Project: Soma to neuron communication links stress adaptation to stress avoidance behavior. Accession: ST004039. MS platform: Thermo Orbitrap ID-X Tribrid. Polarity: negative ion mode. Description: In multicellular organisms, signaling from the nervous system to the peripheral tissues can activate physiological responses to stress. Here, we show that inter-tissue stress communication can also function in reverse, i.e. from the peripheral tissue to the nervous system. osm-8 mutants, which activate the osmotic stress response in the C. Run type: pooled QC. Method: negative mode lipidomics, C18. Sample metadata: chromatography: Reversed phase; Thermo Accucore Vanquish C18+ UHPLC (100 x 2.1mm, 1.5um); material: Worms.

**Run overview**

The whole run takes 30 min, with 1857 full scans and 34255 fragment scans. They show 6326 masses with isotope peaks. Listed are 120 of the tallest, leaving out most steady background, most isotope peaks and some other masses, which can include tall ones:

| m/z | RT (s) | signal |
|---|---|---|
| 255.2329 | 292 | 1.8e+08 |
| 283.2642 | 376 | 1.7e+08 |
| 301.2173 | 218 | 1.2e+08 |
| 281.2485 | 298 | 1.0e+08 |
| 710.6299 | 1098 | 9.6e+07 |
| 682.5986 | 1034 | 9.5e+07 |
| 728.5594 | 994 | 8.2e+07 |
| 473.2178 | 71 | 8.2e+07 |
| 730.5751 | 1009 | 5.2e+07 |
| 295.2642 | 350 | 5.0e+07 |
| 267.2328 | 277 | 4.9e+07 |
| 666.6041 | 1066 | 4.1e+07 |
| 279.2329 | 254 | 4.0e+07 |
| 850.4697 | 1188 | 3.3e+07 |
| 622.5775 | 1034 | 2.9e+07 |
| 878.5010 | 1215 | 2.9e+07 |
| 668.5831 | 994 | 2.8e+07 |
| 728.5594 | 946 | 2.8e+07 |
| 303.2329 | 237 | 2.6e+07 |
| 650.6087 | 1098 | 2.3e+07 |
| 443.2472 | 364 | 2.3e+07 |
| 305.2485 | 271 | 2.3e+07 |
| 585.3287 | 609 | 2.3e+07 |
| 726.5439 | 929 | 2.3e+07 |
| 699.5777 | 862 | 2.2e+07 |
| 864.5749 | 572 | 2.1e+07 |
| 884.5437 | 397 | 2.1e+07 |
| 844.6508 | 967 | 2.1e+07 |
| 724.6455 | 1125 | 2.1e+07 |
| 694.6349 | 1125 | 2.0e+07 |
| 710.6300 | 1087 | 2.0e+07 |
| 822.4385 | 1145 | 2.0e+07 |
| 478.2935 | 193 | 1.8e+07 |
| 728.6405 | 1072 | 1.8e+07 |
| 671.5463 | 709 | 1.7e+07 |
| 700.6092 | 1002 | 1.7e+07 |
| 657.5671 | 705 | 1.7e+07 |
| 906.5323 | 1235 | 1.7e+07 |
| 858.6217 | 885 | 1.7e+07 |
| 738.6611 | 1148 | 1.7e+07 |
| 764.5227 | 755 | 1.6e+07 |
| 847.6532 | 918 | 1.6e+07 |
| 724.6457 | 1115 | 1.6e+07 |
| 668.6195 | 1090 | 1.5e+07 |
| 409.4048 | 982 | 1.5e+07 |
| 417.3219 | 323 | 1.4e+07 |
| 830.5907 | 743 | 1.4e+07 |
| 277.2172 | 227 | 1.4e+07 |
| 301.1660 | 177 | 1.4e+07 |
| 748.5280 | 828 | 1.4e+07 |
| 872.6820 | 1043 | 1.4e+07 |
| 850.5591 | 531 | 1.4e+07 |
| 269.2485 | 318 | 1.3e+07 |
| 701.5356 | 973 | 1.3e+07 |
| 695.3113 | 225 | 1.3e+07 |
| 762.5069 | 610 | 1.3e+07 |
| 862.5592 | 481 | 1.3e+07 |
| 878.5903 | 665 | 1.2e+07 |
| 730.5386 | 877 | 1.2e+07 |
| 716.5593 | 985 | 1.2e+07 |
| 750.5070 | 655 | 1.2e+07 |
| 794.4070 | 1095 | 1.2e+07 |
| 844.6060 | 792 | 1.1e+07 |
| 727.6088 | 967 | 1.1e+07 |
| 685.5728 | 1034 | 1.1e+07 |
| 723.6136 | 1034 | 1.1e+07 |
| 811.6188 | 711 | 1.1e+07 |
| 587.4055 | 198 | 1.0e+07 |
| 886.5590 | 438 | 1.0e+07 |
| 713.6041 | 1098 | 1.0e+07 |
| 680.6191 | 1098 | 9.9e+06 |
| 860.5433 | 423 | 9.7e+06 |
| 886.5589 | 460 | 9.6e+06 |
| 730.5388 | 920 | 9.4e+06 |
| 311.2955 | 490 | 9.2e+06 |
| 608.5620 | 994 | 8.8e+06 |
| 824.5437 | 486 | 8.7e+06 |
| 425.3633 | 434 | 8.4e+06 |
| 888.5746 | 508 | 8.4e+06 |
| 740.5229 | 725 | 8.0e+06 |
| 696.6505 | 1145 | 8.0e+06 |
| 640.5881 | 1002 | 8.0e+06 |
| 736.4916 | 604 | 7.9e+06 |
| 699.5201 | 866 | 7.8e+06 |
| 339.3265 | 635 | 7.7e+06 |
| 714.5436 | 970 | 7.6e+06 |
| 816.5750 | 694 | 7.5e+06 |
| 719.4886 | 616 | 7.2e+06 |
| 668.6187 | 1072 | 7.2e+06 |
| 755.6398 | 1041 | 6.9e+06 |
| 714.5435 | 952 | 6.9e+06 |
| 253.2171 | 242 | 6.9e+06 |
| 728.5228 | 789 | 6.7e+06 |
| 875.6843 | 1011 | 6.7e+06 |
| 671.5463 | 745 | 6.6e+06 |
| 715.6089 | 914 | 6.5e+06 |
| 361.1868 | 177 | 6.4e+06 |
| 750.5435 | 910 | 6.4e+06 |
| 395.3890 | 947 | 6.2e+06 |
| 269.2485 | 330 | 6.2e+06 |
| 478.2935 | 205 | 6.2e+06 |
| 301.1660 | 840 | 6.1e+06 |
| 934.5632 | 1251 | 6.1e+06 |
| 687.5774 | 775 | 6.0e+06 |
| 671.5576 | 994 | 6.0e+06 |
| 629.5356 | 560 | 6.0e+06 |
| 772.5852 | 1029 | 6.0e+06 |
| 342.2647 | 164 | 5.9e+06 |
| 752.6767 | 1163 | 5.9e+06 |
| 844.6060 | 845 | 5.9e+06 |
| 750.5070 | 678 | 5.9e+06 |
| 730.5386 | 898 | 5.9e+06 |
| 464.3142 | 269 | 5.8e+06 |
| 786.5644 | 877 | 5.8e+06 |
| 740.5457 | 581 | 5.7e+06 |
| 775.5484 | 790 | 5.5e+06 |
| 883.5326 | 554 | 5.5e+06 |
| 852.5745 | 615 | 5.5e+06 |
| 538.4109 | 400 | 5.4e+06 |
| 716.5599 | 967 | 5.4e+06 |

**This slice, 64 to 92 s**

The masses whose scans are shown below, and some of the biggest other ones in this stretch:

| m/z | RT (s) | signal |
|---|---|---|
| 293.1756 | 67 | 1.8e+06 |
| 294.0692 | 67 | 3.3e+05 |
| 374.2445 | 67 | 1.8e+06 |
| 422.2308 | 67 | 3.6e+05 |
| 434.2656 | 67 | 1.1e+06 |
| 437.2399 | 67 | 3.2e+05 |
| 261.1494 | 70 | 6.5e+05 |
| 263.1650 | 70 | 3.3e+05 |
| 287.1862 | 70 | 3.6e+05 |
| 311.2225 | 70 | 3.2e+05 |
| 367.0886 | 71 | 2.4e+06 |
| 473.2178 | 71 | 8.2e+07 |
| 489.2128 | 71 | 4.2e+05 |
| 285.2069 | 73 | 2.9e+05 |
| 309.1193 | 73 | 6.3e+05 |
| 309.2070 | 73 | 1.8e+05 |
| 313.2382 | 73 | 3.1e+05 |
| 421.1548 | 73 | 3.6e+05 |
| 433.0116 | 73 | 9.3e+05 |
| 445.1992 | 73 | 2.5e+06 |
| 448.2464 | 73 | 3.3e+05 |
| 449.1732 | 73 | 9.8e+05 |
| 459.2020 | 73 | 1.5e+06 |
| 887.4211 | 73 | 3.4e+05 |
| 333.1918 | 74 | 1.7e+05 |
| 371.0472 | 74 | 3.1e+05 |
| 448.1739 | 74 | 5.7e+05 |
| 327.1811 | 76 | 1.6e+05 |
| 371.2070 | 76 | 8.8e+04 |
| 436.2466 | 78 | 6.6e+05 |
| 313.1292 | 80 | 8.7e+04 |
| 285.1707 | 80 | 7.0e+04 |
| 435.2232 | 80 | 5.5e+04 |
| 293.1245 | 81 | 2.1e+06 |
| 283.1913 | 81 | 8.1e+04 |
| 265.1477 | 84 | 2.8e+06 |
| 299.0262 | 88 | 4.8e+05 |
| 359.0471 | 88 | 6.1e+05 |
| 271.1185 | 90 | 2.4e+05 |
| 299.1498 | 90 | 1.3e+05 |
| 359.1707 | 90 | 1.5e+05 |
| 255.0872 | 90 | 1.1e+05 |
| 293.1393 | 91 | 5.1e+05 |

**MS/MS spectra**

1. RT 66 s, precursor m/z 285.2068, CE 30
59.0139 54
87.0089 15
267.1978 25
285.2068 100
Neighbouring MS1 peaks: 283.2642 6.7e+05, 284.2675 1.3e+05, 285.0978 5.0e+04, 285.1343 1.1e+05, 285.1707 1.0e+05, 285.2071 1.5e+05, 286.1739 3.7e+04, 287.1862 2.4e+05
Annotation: The ion is C16H29O4-.
Fragment ions:
  59.0139: C2H3O2-
  87.0089: C3H3O3-
  285.2068: C16H29O4- (precursor)

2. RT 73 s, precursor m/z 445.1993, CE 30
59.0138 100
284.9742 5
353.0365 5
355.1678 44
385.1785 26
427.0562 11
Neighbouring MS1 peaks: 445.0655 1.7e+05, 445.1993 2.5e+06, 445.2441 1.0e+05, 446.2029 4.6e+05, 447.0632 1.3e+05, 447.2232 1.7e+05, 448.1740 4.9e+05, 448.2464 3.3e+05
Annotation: Level 4: C21H34O8P-.
Fragment ions:
  59.0138: C2H3O2-
  355.1678: C18H28O5P- (C3H6O3 lost)
  385.1785: C19H30O6P- (C2H4O2 lost)

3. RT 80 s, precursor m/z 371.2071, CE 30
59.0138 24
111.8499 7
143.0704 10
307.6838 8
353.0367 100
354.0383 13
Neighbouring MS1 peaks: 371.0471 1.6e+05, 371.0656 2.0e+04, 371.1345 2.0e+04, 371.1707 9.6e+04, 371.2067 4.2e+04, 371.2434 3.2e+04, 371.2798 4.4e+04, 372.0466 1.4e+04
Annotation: The ion is C19H31O7-. This scan alone may not settle the call. Much of the strong signal is not assigned to this ion. The spectrum may be mixed.

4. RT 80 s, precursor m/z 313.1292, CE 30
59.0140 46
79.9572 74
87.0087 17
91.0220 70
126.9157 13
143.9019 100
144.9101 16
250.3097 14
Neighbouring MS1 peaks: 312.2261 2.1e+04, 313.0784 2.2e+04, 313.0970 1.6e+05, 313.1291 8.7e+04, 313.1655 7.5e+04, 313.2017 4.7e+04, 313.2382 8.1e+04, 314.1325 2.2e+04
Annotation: The ion is C15H21O7-. Another ion of the same compound would help confirm this. Much of the strong signal is not assigned to this ion. The spectrum may be mixed.

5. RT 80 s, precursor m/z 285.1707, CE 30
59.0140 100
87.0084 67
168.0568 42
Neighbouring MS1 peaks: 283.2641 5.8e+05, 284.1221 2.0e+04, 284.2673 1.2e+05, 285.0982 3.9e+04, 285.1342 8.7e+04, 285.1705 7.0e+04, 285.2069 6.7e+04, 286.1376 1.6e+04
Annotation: Tentative composition C15H25O5-. The spectrum may be mixed.
Fragment ions:
  59.0140: C2H3O2-
  87.0084: C3H3O3-

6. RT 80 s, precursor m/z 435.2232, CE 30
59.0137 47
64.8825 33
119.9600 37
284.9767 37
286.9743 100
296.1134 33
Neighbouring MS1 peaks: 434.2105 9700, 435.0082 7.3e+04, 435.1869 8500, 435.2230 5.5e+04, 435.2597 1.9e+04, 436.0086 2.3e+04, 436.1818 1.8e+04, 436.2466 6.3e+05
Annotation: Tentative composition C20H35O10-. This scan alone may not settle the call. Much of the strong signal is not assigned to this ion. The spectrum may be mixed.

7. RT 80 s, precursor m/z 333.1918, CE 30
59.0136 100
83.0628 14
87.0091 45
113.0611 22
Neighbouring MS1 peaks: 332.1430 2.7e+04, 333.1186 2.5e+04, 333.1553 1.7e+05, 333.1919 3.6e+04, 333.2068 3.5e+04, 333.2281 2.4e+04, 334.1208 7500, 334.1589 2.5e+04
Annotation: Tentative composition C16H29O7-. This scan alone may not settle the call. The spectrum may be mixed.
Fragment ions:
  59.0136: C2H3O2-
  87.0091: C3H3O3-
  113.0611: C6H9O2-

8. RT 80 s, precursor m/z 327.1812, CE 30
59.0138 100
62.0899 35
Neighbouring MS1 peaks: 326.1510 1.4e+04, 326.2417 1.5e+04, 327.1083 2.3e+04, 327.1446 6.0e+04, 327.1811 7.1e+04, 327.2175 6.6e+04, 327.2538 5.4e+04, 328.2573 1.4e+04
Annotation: The ion is C17H27O6-. This scan alone may not settle the call. The spectrum may be mixed.
Fragment ions:
  59.0138: C2H3O2-

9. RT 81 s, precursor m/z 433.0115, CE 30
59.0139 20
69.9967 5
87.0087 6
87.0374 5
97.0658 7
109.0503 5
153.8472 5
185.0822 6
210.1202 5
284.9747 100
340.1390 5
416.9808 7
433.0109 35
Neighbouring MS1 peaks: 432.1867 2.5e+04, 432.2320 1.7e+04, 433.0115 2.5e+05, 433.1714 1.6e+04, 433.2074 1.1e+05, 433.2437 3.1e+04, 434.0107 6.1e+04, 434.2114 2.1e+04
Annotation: No confident formula. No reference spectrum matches.

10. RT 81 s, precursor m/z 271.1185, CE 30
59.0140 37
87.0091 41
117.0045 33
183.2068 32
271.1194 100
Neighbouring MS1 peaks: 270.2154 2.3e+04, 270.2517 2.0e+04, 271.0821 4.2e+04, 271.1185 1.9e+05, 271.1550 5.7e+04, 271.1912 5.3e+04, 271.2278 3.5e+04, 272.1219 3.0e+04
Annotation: Tentative composition C13H19O6-. The spectrum may be mixed.
Fragment ions:
  59.0140: C2H3O2-
  87.0091: C3H3O3-
  271.1194: C13H19O6- (precursor)

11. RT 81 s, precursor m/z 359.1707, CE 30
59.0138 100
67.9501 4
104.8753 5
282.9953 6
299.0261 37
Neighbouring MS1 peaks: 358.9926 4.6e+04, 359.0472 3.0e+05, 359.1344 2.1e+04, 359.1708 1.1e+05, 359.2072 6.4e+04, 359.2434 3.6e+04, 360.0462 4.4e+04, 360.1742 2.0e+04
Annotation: Tentative composition C17H27O8-. This scan alone may not settle the call. The spectrum may be mixed.
Fragment ions:
  59.0138: C2H3O2-

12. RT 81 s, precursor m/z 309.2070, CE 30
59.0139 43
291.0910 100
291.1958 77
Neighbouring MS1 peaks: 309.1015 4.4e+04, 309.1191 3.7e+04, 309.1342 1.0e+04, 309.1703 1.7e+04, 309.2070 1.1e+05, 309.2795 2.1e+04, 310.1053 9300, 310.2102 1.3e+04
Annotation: Tentative composition C18H29O4-. The spectrum may be mixed.
Fragment ions:
  59.0139: C2H3O2-
  291.1958: C18H27O3- (H2O lost)

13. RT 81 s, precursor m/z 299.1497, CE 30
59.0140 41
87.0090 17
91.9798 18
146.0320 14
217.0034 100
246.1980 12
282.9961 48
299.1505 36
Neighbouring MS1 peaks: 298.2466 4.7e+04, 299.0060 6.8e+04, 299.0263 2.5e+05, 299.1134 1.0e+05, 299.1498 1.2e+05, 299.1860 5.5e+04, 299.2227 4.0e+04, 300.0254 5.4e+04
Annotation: Tentative composition C15H23O6-. Another ion of the same compound would help confirm this. The spectrum may be mixed.

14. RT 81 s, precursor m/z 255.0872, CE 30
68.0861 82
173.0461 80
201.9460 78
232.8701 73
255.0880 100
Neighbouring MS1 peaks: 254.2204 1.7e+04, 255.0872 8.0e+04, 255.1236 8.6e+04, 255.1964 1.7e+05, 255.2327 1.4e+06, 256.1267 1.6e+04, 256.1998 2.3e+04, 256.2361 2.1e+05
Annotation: The ion is C12H15O6-. This scan alone may not settle the call. The spectrum may be mixed.

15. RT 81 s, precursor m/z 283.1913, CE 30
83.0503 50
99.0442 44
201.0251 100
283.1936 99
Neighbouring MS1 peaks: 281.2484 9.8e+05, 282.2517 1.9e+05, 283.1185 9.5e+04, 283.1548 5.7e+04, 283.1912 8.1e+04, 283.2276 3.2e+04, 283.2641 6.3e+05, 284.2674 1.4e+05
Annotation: The ion is C16H27O4-. This scan alone may not settle the call. The spectrum may be mixed.

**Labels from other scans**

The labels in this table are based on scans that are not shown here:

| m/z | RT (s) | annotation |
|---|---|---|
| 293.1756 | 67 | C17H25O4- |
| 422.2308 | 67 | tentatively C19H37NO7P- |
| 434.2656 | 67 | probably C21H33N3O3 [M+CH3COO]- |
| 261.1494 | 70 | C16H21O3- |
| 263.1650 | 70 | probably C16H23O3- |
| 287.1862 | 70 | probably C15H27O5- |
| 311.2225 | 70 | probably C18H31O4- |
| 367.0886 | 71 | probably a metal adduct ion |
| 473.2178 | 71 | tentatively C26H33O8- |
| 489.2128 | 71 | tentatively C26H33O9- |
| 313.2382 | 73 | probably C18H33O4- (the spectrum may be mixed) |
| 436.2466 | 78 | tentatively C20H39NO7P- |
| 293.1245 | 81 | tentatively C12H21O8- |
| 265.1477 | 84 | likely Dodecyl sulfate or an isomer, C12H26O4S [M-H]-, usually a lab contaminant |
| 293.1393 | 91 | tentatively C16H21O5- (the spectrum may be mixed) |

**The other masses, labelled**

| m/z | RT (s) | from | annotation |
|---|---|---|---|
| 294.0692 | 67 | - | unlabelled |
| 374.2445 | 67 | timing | probably [M-H]- of the molecule that gives 434.2656 (C21H33N3O3) |
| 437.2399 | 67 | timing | probably [M+NO3]- of the molecule that gives 434.2656 (C21H33N3O3) |
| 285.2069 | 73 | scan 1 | C16H29O4- |
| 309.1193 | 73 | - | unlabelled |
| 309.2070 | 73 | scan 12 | tentatively C18H29O4- (the spectrum may be mixed) |
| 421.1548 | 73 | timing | probably [M+Cl]- of the molecule that gives 445.1992 (C19H31O6P) |
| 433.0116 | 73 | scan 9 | unlabelled |
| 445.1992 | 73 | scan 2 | C21H34O8P-, which with 421.1548 and 448.1739 fits [M+CH3COO]- of C19H31O6P |
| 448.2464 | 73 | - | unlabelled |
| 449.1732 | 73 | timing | probably [M+Cl]- of the molecule that gives 473.2178 (tentatively C24H30O6) |
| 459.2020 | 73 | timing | probably [M+HCOO]- of the molecule that gives 473.2178 (tentatively C24H30O6) |
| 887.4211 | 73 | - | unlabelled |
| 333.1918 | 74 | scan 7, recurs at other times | tentatively C16H29O7- (the spectrum may be mixed) (perhaps background, or a peak's tail) |
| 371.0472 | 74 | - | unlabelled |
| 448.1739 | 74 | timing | probably [M+NO3]- of the molecule that gives 445.1992 (C19H31O6P) |
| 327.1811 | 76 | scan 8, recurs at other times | probably C17H27O6- (the spectrum may be mixed) (perhaps background, or a peak's tail) |
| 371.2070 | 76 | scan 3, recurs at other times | probably C19H31O7- (the spectrum may be mixed) (perhaps background, or a peak's tail) |
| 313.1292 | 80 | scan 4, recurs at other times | probably C15H21O7- (the spectrum may be mixed) (perhaps background, or a peak's tail) |
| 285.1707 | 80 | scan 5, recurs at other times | tentatively C15H25O5- (the spectrum may be mixed) (perhaps background, or a peak's tail) |
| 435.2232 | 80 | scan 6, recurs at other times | tentatively C20H35O10- (the spectrum may be mixed) (perhaps background, or a peak's tail) |
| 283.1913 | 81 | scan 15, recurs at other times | probably C16H27O4- (the spectrum may be mixed) (perhaps background, or a peak's tail) |
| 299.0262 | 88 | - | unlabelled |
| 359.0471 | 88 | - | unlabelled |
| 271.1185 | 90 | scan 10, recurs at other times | tentatively C13H19O6- (the spectrum may be mixed) (perhaps background, or a peak's tail) |
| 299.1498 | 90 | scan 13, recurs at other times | tentatively C15H23O6- (the spectrum may be mixed) (perhaps background, or a peak's tail) |
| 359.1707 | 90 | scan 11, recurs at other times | tentatively C17H27O8- (the spectrum may be mixed) (perhaps background, or a peak's tail) |
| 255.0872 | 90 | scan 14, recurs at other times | probably C12H15O6- (the spectrum may be mixed) (perhaps background, or a peak's tail) |

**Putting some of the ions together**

- At 67 s, 3 masses probably come from one molecule, C21H33N3O3: 434.2656 [M+CH3COO]-, 374.2445 [M-H]- and 437.2399 [M+NO3]-.
- At 71 s, 3 masses probably come from one molecule, C24H30O6: 473.2178 [M+CH3COO]-, 459.2020 [M+HCOO]- and 449.1732 [M+Cl]-.
- At 73 s, 3 masses probably come from one molecule, C19H31O6P: 445.1992 [M+CH3COO]-, 421.1548 [M+Cl]- and 448.1739 [M+NO3]-.